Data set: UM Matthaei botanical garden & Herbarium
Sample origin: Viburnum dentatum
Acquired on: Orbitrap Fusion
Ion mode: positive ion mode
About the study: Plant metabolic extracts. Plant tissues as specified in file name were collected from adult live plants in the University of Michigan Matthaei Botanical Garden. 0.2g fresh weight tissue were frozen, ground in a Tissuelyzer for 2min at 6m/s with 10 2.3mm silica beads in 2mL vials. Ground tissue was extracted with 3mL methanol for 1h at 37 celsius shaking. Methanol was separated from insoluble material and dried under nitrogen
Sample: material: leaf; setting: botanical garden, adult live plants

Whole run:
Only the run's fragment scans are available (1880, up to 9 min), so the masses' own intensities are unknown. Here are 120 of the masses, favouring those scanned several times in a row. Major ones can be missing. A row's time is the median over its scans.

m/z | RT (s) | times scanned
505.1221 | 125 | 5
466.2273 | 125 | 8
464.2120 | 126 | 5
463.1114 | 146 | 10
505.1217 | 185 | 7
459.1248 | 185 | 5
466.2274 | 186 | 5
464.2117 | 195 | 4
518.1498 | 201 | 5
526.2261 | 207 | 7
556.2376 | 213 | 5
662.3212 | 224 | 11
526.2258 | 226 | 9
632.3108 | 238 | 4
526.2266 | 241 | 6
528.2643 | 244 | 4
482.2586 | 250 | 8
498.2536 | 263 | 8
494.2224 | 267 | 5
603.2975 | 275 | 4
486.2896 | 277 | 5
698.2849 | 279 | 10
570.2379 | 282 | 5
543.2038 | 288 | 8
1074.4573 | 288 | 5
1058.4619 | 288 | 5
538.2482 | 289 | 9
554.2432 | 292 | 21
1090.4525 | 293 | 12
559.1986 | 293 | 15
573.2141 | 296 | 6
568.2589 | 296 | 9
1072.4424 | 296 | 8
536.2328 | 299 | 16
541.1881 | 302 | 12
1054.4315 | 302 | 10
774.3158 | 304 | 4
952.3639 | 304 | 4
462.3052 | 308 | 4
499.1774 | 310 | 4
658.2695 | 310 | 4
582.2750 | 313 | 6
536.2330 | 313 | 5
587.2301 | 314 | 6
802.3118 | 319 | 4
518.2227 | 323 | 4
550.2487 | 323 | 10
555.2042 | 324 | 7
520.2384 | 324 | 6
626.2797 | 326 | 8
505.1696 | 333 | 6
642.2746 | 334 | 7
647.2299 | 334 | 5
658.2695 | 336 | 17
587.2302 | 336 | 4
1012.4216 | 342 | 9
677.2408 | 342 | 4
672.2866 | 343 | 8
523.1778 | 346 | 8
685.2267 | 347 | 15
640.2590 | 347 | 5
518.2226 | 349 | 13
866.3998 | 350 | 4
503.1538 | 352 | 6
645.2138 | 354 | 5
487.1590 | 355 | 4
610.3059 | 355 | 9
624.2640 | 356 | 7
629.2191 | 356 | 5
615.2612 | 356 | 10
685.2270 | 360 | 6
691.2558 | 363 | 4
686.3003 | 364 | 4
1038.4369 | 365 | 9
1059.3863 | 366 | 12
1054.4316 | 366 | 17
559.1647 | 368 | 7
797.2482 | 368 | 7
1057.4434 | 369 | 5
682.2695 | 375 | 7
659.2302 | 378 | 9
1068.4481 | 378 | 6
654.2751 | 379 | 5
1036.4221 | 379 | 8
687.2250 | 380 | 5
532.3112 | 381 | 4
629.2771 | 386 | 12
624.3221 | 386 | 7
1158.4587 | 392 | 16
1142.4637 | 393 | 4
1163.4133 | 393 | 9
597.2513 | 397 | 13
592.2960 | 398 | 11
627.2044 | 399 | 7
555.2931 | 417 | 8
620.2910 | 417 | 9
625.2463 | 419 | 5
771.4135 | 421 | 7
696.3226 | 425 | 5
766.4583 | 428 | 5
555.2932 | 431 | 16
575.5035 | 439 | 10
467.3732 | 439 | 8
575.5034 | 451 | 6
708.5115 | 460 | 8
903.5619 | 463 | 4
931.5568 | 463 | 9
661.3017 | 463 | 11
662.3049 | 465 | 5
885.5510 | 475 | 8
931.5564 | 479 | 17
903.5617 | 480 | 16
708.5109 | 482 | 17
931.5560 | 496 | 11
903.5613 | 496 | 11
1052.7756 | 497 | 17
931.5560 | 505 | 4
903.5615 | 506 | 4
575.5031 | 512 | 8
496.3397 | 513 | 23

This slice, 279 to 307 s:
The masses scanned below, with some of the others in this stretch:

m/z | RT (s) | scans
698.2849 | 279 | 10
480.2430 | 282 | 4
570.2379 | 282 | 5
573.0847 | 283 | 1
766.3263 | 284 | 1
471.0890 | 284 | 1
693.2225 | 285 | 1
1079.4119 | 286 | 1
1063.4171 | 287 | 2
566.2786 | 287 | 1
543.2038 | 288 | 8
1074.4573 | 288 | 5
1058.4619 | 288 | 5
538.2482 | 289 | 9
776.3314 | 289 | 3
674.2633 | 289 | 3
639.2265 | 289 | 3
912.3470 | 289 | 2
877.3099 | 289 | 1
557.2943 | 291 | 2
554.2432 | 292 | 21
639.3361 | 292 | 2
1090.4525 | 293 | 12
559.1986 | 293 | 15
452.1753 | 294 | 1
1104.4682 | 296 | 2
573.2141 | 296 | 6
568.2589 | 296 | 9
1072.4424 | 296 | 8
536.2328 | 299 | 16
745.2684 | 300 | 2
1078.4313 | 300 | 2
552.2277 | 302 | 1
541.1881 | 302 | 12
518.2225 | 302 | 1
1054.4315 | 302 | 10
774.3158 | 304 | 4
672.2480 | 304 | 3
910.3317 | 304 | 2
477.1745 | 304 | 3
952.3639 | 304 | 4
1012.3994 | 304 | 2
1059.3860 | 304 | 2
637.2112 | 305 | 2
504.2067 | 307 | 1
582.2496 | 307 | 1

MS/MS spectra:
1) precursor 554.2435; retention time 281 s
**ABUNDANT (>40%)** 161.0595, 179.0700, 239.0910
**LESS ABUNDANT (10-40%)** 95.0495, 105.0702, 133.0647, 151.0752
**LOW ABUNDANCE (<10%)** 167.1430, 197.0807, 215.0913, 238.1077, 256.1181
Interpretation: C23H40NO14+; most likely C23H36O14 as [M+NH4]+. No structure assigned. Likely class: Prenol lipids.
Chance of each structure for C23H36O14 [M+NH4]+: CC(=O)OCC1(O)C(O)CC2C(COC3(O)OC(CO)C(O)C(O)C3O)=COC(OC(=O)CC(C)C)C21 (in silico), p=9%; CC(=O)OCC1(O)C(O)CC2C(COC3OC(CO)C(O)C(O)(O)C3O)=COC(OC(=O)CC(C)C)C21 (in silico), p=4%; none of these, p=87%
Peak formulas, by exact mass: 95.0495 C6H7O+; 105.0702 C8H9+; 133.0647 C9H9O+; 151.0752 C9H11O2+; 215.0913 C10H15O5+; 239.0910 C12H15O5+

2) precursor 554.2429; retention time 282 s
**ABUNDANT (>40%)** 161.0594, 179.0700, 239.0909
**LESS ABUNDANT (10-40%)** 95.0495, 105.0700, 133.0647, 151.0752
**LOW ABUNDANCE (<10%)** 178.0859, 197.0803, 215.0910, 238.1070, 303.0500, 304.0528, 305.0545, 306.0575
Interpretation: C23H40NO14+; most likely C23H36O14 as [M+NH4]+. No structure assigned. Likely class: Prenol lipids.
Chance of each structure for C23H36O14 [M+NH4]+: CC(=O)OCC1(O)C(O)CC2C(COC3(O)OC(CO)C(O)C(O)C3O)=COC(OC(=O)CC(C)C)C21 (in silico), p=9%; CC(=O)OCC1(O)C(O)CC2C(COC3OC(CO)C(O)C(O)(O)C3O)=COC(OC(=O)CC(C)C)C21 (in silico), p=4%; none of these, p=87%
Peak formulas, by exact mass: 95.0495 C6H7O+; 105.0700 C8H9+; 133.0647 C9H9O+; 151.0752 C9H11O2+; 215.0910 C10H15O5+; 239.0909 C12H15O5+; 303.0500 C15H11O7+

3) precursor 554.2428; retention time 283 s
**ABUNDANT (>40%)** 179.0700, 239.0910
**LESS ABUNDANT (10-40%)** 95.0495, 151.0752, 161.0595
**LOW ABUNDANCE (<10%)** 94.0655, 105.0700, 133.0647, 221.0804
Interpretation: C23H40NO14+; most likely C23H36O14 as [M+NH4]+. No structure assigned. Likely class: Prenol lipids.
Chance of each structure for C23H36O14 [M+NH4]+: CC(=O)OCC1(O)C(O)CC2C(COC3(O)OC(CO)C(O)C(O)C3O)=COC(OC(=O)CC(C)C)C21 (in silico), p=9%; CC(=O)OCC1(O)C(O)CC2C(COC3OC(CO)C(O)C(O)(O)C3O)=COC(OC(=O)CC(C)C)C21 (in silico), p=4%; none of these, p=87%
Peak formulas, by exact mass: 95.0495 C6H7O+; 105.0700 C8H9+; 133.0647 C9H9O+; 151.0752 C9H11O2+; 239.0910 C12H15O5+

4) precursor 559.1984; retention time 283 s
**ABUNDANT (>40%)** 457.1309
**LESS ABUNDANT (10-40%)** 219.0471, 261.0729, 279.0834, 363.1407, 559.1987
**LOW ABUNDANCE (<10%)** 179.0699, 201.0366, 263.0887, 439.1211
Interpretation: Comes out with scan 1, and together they fit one molecule, C23H36O14, as [M+NH4]+ there and [M+Na]+ here. The ion is then C23H36NaO14+.
Peak formulas, by exact mass: 201.0366 C6H10NaO6+; 219.0471 C6H12NaO7+; 261.0729 C12H14NaO5+; 263.0887 C12H16NaO5+; 279.0834 C12H16NaO6+; 363.1407 C17H24NaO7+ loss of C6H12O7; 457.1309 C18H26NaO12+ loss of C5H10O2; 559.1987 precursor

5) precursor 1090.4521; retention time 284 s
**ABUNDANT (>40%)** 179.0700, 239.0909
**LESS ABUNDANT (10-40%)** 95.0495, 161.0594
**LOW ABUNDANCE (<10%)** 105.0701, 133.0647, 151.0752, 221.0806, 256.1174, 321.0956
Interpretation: Comes out with scan 1, and the two masses fit one molecule, C23H36O14, as [M+NH4]+ there and [2M+NH4]+ here. So this ion is probably C46H76NO28+.
Peak formulas, by exact mass: 95.0495 C6H7O+; 133.0647 C9H9O+; 151.0752 C9H11O2+; 239.0909 C12H15O5+

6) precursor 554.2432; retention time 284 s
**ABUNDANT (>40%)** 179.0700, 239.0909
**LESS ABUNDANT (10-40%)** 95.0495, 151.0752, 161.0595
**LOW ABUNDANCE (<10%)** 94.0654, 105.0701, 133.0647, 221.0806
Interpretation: C23H40NO14+; most likely C23H36O14 as [M+NH4]+. No structure assigned. Likely class: Prenol lipids.
Chance of each structure for C23H36O14 [M+NH4]+: CC(=O)OCC1(O)C(O)CC2C(COC3(O)OC(CO)C(O)C(O)C3O)=COC(OC(=O)CC(C)C)C21 (in silico), p=9%; CC(=O)OCC1(O)C(O)CC2C(COC3OC(CO)C(O)C(O)(O)C3O)=COC(OC(=O)CC(C)C)C21 (in silico), p=4%; none of these, p=87%
Peak formulas, by exact mass: 95.0495 C6H7O+; 105.0701 C8H9+; 133.0647 C9H9O+; 151.0752 C9H11O2+; 239.0909 C12H15O5+

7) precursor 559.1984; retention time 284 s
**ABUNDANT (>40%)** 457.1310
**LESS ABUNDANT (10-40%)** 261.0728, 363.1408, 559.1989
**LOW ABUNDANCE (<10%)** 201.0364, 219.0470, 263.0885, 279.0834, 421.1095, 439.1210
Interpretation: Appears at about the same time as scan 1, and the two masses fit one molecule, C23H36O14, as [M+NH4]+ there and [M+Na]+ here. So this ion is probably C23H36NaO14+.
Peak formulas, by exact mass: 201.0364 C6H10NaO6+; 219.0470 C6H12NaO7+; 261.0728 C12H14NaO5+; 263.0885 C12H16NaO5+; 279.0834 C12H16NaO6+; 363.1408 C17H24NaO7+ loss of C6H12O7; 457.1310 C18H26NaO12+ loss of C5H10O2; 559.1989 precursor

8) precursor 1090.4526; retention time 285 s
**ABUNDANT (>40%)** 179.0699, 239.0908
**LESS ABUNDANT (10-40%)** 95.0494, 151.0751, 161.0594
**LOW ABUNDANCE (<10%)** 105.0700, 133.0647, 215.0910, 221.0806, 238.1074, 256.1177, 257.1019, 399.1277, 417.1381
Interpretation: Elutes with scan 1, and together they fit one molecule, C23H36O14, as [M+NH4]+ there and [2M+NH4]+ here. That would make the ion C46H76NO28+.
Peak formulas, by exact mass: 95.0494 C6H7O+; 133.0647 C9H9O+; 151.0751 C9H11O2+; 239.0908 C12H15O5+; 399.1277 C18H23O10+; 417.1381 C18H25O11+

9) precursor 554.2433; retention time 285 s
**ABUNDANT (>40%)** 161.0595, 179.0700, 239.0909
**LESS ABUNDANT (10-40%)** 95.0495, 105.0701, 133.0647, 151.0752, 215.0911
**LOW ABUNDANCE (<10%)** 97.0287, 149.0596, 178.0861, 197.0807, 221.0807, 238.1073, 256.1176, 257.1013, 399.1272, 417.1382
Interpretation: C23H40NO14+; most likely C23H36O14 as [M+NH4]+. No structure assigned. Likely class: Prenol lipids.
Chance of each structure for C23H36O14 [M+NH4]+: CC(=O)OCC1(O)C(O)CC2C(COC3(O)OC(CO)C(O)C(O)C3O)=COC(OC(=O)CC(C)C)C21 (in silico), p=9%; CC(=O)OCC1(O)C(O)CC2C(COC3OC(CO)C(O)C(O)(O)C3O)=COC(OC(=O)CC(C)C)C21 (in silico), p=4%; none of these, p=87%
Peak formulas, by exact mass: 95.0495 C6H7O+; 105.0701 C8H9+; 133.0647 C9H9O+; 151.0752 C9H11O2+; 215.0911 C10H15O5+; 239.0909 C12H15O5+; 257.1013 C12H17O6+

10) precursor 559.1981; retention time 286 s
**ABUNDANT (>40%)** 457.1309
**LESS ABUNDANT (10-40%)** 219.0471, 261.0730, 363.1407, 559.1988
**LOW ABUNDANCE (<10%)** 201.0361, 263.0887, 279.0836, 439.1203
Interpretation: Comes out with scan 1, and together they fit one molecule, C23H36O14, as [M+NH4]+ there and [M+Na]+ here. The ion is then C23H36NaO14+.
Peak formulas, by exact mass: 219.0471 C6H12NaO7+; 261.0730 C12H14NaO5+; 263.0887 C12H16NaO5+; 279.0836 C12H16NaO6+; 363.1407 C17H24NaO7+ loss of C6H12O7; 457.1309 C18H26NaO12+ loss of C5H10O2; 559.1988 precursor

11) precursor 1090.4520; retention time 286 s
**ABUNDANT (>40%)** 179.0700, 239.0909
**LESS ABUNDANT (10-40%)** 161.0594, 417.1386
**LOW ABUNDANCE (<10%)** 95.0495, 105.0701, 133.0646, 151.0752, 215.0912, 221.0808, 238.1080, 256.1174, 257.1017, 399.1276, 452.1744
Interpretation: Appears at about the same time as scan 1, and together they fit one molecule, C23H36O14, as [M+NH4]+ there and [2M+NH4]+ here. So this ion is probably C46H76NO28+.
Peak formulas, by exact mass: 95.0495 C6H7O+; 105.0701 C8H9+; 133.0646 C9H9O+; 151.0752 C9H11O2+; 215.0912 C10H15O5+; 239.0909 C12H15O5+; 256.1174 C12H18NO5+; 257.1017 C12H17O6+; 399.1276 C18H23O10+; 417.1386 C18H25O11+

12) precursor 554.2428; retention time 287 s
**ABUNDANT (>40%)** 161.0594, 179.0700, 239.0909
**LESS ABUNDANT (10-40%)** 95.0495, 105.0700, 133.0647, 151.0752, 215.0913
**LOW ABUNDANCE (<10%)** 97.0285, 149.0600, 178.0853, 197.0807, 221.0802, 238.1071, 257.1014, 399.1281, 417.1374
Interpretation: C23H40NO14+; most likely C23H36O14 as [M+NH4]+. No structure assigned. Likely class: Prenol lipids.
Chance of each structure for C23H36O14 [M+NH4]+: CC(=O)OCC1(O)C(O)CC2C(COC3(O)OC(CO)C(O)C(O)C3O)=COC(OC(=O)CC(C)C)C21 (in silico), p=9%; CC(=O)OCC1(O)C(O)CC2C(COC3OC(CO)C(O)C(O)(O)C3O)=COC(OC(=O)CC(C)C)C21 (in silico), p=4%; none of these, p=87%
Peak formulas, by exact mass: 95.0495 C6H7O+; 105.0700 C8H9+; 133.0647 C9H9O+; 151.0752 C9H11O2+; 215.0913 C10H15O5+; 239.0909 C12H15O5+

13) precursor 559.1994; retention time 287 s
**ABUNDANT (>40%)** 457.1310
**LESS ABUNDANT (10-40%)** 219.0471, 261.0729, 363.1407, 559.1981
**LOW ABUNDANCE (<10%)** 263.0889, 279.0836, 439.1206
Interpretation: Elutes with scan 1, and together they fit one molecule, C23H36O14, as [M+NH4]+ there and [M+Na]+ here. The ion is then C23H36NaO14+.
Peak formulas, by exact mass: 219.0471 C6H12NaO7+; 261.0729 C12H14NaO5+; 263.0889 C12H16NaO5+; 279.0836 C12H16NaO6+; 363.1407 C17H24NaO7+ loss of C6H12O7; 457.1310 C18H26NaO12+ loss of C5H10O2; 559.1981 precursor

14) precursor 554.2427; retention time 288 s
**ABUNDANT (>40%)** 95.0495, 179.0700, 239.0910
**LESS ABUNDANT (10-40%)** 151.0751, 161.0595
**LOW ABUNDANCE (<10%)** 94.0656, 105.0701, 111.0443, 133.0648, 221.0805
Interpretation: C23H40NO14+; most likely C23H36O14 as [M+NH4]+. No structure assigned. Likely class: Prenol lipids.
Chance of each structure for C23H36O14 [M+NH4]+: CC(=O)OCC1(O)C(O)CC2C(COC3(O)OC(CO)C(O)C(O)C3O)=COC(OC(=O)CC(C)C)C21 (in silico), p=9%; CC(=O)OCC1(O)C(O)CC2C(COC3OC(CO)C(O)C(O)(O)C3O)=COC(OC(=O)CC(C)C)C21 (in silico), p=4%; none of these, p=87%
Peak formulas, by exact mass: 95.0495 C6H7O+; 133.0648 C9H9O+; 151.0751 C9H11O2+; 221.0805 C12H13O4+; 239.0910 C12H15O5+

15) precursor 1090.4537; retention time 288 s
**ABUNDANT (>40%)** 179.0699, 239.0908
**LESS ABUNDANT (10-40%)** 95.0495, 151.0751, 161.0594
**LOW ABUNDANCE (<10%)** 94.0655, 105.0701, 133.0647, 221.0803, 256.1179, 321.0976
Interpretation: Appears at about the same time as scan 1, and the two masses fit one molecule, C23H36O14, as [M+NH4]+ there and [2M+NH4]+ here. The ion is then C46H76NO28+.
Peak formulas, by exact mass: 95.0495 C6H7O+; 133.0647 C9H9O+; 151.0751 C9H11O2+; 221.0803 C12H13O4+; 239.0908 C12H15O5+

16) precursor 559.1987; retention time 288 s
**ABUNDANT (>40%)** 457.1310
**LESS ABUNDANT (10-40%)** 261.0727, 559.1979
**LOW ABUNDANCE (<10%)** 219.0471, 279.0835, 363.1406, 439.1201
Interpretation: Elutes with scan 1, and the two masses fit one molecule, C23H36O14, as [M+NH4]+ there and [M+Na]+ here. So this ion is probably C23H36NaO14+.
Peak formulas, by exact mass: 219.0471 C6H12NaO7+; 261.0727 C12H14NaO5+; 279.0835 C12H16NaO6+; 363.1406 C17H24NaO7+ loss of C6H12O7; 457.1310 C18H26NaO12+ loss of C5H10O2; 559.1979 precursor

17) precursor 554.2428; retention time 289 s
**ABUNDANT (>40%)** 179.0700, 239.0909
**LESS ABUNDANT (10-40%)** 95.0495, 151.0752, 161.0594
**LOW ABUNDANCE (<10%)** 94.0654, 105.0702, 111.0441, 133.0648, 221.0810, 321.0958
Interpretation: C23H40NO14+; most likely C23H36O14 as [M+NH4]+. No structure assigned. Likely class: Prenol lipids.
Chance of each structure for C23H36O14 [M+NH4]+: CC(=O)OCC1(O)C(O)CC2C(COC3(O)OC(CO)C(O)C(O)C3O)=COC(OC(=O)CC(C)C)C21 (in silico), p=9%; CC(=O)OCC1(O)C(O)CC2C(COC3OC(CO)C(O)C(O)(O)C3O)=COC(OC(=O)CC(C)C)C21 (in silico), p=4%; none of these, p=87%
Peak formulas, by exact mass: 95.0495 C6H7O+; 133.0648 C9H9O+; 151.0752 C9H11O2+; 221.0810 C12H13O4+; 239.0909 C12H15O5+

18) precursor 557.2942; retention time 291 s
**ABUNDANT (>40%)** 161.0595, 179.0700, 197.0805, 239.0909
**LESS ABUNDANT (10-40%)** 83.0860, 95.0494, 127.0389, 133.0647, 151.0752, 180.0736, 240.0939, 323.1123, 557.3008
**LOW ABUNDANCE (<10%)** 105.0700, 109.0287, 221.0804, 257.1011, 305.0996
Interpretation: Composition C28H45O11+; not identified further.
Peak formulas, by exact mass: 83.0860 C6H11+; 95.0494 C6H7O+; 105.0700 C8H9+; 109.0287 C6H5O2+; 127.0389 C6H7O3+; 133.0647 C9H9O+; 151.0752 C9H11O2+; 197.0805 C10H13O4+; 221.0804 C12H13O4+; 239.0909 C12H15O5+; 323.1123 C16H19O7+; 557.3008 precursor

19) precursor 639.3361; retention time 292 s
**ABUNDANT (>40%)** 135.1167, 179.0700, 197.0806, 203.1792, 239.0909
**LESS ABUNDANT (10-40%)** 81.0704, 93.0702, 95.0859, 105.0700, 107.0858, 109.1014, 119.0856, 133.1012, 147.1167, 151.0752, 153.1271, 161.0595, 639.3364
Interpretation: Best ion formula, uncertain: C33H51O12+.
Peak formulas, by exact mass: 81.0704 C6H9+; 93.0702 C7H9+; 95.0859 C7H11+; 105.0700 C8H9+; 107.0858 C8H11+; 109.1014 C8H13+; 119.0856 C9H11+; 133.1012 C10H13+; 135.1167 C10H15+; 147.1167 C11H15+; 151.0752 C9H11O2+; 153.1271 C10H17O+; 197.0806 C10H13O4+; 203.1792 C15H23+; 239.0909 C12H15O5+; 639.3364 precursor

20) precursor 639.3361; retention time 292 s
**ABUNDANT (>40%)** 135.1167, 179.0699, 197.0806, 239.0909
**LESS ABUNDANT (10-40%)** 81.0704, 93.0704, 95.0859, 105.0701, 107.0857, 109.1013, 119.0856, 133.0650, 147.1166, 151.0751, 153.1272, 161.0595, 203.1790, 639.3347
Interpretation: Best ion formula, uncertain: C33H51O12+.
Peak formulas, by exact mass: 81.0704 C6H9+; 93.0704 C7H9+; 95.0859 C7H11+; 105.0701 C8H9+; 107.0857 C8H11+; 109.1013 C8H13+; 119.0856 C9H11+; 133.0650 C9H9O+; 135.1167 C10H15+; 147.1166 C11H15+; 151.0751 C9H11O2+; 153.1272 C10H17O+; 197.0806 C10H13O4+; 203.1790 C15H23+; 239.0909 C12H15O5+; 639.3347 precursor

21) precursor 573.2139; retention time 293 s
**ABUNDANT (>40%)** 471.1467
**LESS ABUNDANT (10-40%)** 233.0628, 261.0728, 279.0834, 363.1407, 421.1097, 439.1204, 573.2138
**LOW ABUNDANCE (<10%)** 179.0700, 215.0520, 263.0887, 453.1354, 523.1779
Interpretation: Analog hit: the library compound | CC(=O)OCC1(O)C(O)CC2C(COC3OC(CO)C(O)C(O)C3O)=COC(OC(=O)CC(C)C)C21 | [M+Na]+ | delta +30.0106 | +CH2O. That gives C24H38O14 ([M+Na]+). The formula is firmer than the structure.
Peak formulas, by exact mass: 233.0628 C7H14NaO7+; 261.0728 C12H14NaO5+; 263.0887 C12H16NaO5+; 279.0834 C12H16NaO6+; 363.1407 C17H24NaO7+; 471.1467 C19H28NaO12+ loss of C5H10O2; 573.2138 precursor

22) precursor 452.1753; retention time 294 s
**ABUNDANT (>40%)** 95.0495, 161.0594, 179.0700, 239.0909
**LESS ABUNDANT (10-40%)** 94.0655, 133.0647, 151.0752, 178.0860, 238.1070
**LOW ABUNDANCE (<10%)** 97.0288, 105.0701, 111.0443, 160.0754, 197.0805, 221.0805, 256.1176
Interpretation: Composition C18H30NO12+; not identified further.
Peak formulas, by exact mass: 95.0495 C6H7O+; 105.0701 C8H9+; 111.0443 C6H7O2+; 133.0647 C9H9O+; 151.0752 C9H11O2+; 178.0860 C10H12NO2+; 221.0805 C12H13O4+; 238.1070 C12H16NO4+; 239.0909 C12H15O5+; 256.1176 C12H18NO5+ loss of C6H12O7

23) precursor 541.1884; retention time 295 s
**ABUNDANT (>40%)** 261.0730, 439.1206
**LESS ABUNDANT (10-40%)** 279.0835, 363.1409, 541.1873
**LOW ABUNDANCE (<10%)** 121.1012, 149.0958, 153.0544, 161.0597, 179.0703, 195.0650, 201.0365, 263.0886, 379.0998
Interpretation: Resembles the [M+Na]+ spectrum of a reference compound (CC(=O)OCC1(O)C(O)CC2C(COC3OC(CO)C(O)C(O)C3O)=COC(OC(=O)CC(C)C)C21, m/z 543.2048); the precursor differs by -H2. Ion C23H34NaO13+, neutral C23H34O13. The link is tentative.
Peak formulas, by exact mass: 201.0365 C6H10NaO6+; 261.0730 C12H14NaO5+; 263.0886 C12H16NaO5+; 279.0835 C12H16NaO6+; 363.1409 C17H24NaO7+ loss of C6H10O6; 439.1206 C18H24NaO11+ loss of C5H10O2; 541.1873 precursor

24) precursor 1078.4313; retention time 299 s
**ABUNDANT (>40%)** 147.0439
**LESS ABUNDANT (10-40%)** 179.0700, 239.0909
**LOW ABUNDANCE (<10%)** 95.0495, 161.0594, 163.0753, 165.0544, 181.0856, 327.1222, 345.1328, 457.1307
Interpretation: Best ion formula, uncertain: C48H72NO26+. Another ion of the same compound would help confirm this.
Peak formulas, by exact mass: 95.0495 C6H7O+; 147.0439 C9H7O2+; 165.0544 C9H9O3+; 181.0856 C10H13O3+; 239.0909 C12H15O5+; 327.1222 C19H19O5+; 345.1328 C19H21O6+

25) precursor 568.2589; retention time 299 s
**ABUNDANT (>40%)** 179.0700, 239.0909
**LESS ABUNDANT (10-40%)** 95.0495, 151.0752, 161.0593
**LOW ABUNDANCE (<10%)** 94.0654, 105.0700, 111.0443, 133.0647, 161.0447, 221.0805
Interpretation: Appears at about the same time as scan 21, and the two masses fit one molecule, C24H38O14, as [M+Na]+ there and [M+NH4]+ here. The ion is then C24H42NO14+.
Peak formulas, by exact mass: 95.0495 C6H7O+; 133.0647 C9H9O+; 151.0752 C9H11O2+; 239.0909 C12H15O5+

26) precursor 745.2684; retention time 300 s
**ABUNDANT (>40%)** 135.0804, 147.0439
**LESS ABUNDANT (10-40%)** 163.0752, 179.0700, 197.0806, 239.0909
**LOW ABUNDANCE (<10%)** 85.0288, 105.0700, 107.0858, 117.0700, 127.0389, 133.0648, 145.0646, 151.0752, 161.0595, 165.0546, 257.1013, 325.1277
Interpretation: Best ion formula, uncertain: C37H45O16+.
Peak formulas, by exact mass: 85.0288 C4H5O2+; 105.0700 C8H9+; 107.0858 C8H11+; 117.0700 C9H9+; 127.0389 C6H7O3+; 133.0648 C9H9O+; 135.0804 C9H11O+; 145.0646 C10H9O+; 147.0439 C9H7O2+; 151.0752 C9H11O2+; 163.0752 C10H11O2+; 165.0546 C9H9O3+; 197.0806 C10H13O4+; 239.0909 C12H15O5+; 257.1013 C12H17O6+; 325.1277 C16H21O7+

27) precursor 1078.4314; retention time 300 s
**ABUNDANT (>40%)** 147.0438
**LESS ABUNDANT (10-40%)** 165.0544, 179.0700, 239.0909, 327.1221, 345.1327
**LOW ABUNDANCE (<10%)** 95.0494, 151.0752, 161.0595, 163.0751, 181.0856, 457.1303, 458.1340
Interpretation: Best ion formula, uncertain: C48H72NO26+. Another ion of the same compound would help confirm this.
Peak formulas, by exact mass: 147.0438 C9H7O2+; 165.0544 C9H9O3+; 181.0856 C10H13O3+; 239.0909 C12H15O5+; 327.1221 C19H19O5+; 345.1327 C19H21O6+

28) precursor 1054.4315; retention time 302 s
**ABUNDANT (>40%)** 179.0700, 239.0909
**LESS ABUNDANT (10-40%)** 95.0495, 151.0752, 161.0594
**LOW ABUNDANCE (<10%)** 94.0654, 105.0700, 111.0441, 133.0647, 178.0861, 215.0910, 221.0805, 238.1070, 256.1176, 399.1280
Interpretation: C46H72NO26+; most likely C23H34O13 as [2M+NH4]+. No structure assigned. Likely class: Prenol lipids. Another ion of the same compound would help confirm this.
Peak formulas, by exact mass: 95.0495 C6H7O+; 105.0700 C8H9+; 133.0647 C9H9O+; 151.0752 C9H11O2+; 221.0805 C12H13O4+; 239.0909 C12H15O5+; 256.1176 C12H18NO5+; 399.1280 C18H23O10+

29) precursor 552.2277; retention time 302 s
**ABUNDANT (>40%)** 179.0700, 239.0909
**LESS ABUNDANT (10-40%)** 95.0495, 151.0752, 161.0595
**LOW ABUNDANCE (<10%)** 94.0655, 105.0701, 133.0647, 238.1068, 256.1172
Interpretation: C23H38NO14+; most likely C23H34O14 as [M+NH4]+. No structure assigned. Likely class: Prenol lipids.
Peak formulas, by exact mass: 95.0495 C6H7O+; 133.0647 C9H9O+; 151.0752 C9H11O2+; 239.0909 C12H15O5+

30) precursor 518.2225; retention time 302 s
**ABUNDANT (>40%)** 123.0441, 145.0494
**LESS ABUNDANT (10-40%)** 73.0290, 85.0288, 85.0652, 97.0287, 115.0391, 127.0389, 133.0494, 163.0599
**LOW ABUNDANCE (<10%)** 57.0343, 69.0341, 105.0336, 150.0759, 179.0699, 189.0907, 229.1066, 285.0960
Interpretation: C23H36NO12+; most likely C23H32O12 as [M+NH4]+. No structure assigned.
Peak formulas, by exact mass: 69.0341 C4H5O+; 73.0290 C3H5O2+; 85.0288 C4H5O2+; 85.0652 C5H9O+; 97.0287 C5H5O2+; 105.0336 C7H5O+; 115.0391 C5H7O3+; 123.0441 C7H7O2+; 127.0389 C6H7O3+; 133.0494 C5H9O4+; 145.0494 C6H9O4+; 163.0599 C6H11O5+; 189.0907 C12H13O2+; 229.1066 C11H17O5+

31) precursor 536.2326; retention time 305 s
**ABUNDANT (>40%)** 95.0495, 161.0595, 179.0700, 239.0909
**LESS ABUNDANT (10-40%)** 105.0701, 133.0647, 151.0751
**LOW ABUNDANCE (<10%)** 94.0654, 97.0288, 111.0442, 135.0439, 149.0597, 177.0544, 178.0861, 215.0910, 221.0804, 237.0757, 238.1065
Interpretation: Appears at about the same time as scan 23, and together they fit one molecule, C23H34O13, as [M+Na]+ there and [M+NH4]+ here. That would make the ion C23H38NO13+.
Peak formulas, by exact mass: 94.0654 C6H8N+; 95.0495 C6H7O+; 97.0288 C5H5O2+; 105.0701 C8H9+; 111.0442 C6H7O2+; 133.0647 C9H9O+; 135.0439 C8H7O2+; 149.0597 C9H9O2+; 151.0751 C9H11O2+; 177.0544 C10H9O3+; 178.0861 C10H12NO2+; 215.0910 C10H15O5+; 221.0804 C12H13O4+; 237.0757 C12H13O5+; 239.0909 C12H15O5+

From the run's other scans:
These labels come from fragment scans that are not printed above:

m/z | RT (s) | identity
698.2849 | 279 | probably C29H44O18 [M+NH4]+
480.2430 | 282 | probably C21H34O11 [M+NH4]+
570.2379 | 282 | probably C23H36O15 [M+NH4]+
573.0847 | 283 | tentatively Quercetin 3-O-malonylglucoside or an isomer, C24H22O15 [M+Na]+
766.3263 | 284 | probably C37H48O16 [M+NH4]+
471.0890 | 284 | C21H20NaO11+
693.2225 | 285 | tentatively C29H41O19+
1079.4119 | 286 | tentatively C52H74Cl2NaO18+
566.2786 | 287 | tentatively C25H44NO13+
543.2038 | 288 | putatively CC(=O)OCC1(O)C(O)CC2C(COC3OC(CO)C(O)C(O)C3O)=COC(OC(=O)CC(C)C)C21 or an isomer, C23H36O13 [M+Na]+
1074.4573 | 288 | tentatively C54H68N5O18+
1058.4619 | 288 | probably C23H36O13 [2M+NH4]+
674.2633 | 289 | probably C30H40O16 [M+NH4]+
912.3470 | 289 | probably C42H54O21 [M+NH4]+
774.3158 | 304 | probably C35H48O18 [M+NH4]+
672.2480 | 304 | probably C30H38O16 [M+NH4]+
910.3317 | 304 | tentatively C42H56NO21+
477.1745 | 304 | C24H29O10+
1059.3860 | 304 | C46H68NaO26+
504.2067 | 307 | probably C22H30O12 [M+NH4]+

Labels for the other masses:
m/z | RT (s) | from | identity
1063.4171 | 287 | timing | probably [2M+Na]+ of the molecule that gives 543.2038 (C23H36O13)
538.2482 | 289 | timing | probably [M+NH4]+ of the molecule that gives 543.2038 (C23H36O13)
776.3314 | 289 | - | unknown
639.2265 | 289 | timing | probably [M+H-H2O]+ of the molecule that gives 674.2633 (C30H40O16)
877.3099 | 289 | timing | probably [M+H-H2O]+ of the molecule that gives 912.3470 (C42H54O21)
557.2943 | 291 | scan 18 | C28H45O11+
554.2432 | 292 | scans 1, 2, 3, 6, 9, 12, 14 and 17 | probably C23H36O14 [M+NH4]+
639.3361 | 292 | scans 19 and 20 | tentatively C33H51O12+
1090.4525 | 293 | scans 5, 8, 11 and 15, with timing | probably [2M+NH4]+ of the molecule that gives 554.2432 (C23H36O14)
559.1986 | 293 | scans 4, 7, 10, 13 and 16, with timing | probably [M+Na]+ of the molecule that gives 554.2432 (C23H36O14)
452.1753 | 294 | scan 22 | C18H30NO12+
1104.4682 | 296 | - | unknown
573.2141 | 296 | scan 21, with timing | probably [M+Na]+ of the molecule that gives 568.2589 (C24H38O14)
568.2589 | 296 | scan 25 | probably C24H38O14 [M+NH4]+
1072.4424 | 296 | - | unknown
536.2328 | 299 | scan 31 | probably C23H34O13 [M+NH4]+
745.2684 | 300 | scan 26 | tentatively C37H45O16+
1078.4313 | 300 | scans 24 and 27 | tentatively C48H72NO26+
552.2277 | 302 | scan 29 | probably C23H34O14 [M+NH4]+
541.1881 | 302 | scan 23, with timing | probably [M+Na]+ of the molecule that gives 536.2328 (C23H34O13)
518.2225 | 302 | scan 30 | probably C23H32O12 [M+NH4]+
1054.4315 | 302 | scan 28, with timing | probably [2M+NH4]+ of the molecule that gives 536.2328 (C23H34O13)
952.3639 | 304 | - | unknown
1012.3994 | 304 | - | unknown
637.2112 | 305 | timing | probably [M+H-H2O]+ of the molecule that gives 672.2480 (C30H38O16)
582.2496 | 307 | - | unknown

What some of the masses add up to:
- At 288 s, 3 masses probably come from one molecule, putatively CC(=O)OCC1(O)C(O)CC2C(COC3OC(CO)C(O)C(O)C3O)=COC(OC(=O)CC(C)C)C21 or an isomer (C23H36O13): 543.2038 [M+Na]+, 538.2482 [M+NH4]+ and 1063.4171 [2M+Na]+.
- At 289 s, 2 masses probably come from one molecule, C30H40O16: 674.2633 [M+NH4]+ and 639.2265 [M+H-H2O]+.
- At 289 s, 2 masses probably come from one molecule, C42H54O21: 912.3470 [M+NH4]+ and 877.3099 [M+H-H2O]+.
- At 292 s, 3 masses probably come from one molecule, C23H36O14: 554.2432 [M+NH4]+, 559.1986 [M+Na]+ and 1090.4525 [2M+NH4]+.
- At 296 s, 2 masses probably come from one molecule, C24H38O14: 568.2589 [M+NH4]+ and 573.2141 [M+Na]+.
- At 299 s, 3 masses probably come from one molecule, C23H34O13: 536.2328 [M+NH4]+, 541.1881 [M+Na]+ and 1054.4315 [2M+NH4]+.
- At 304 s, 2 masses probably come from one molecule, C30H38O16: 672.2480 [M+NH4]+ and 637.2112 [M+H-H2O]+.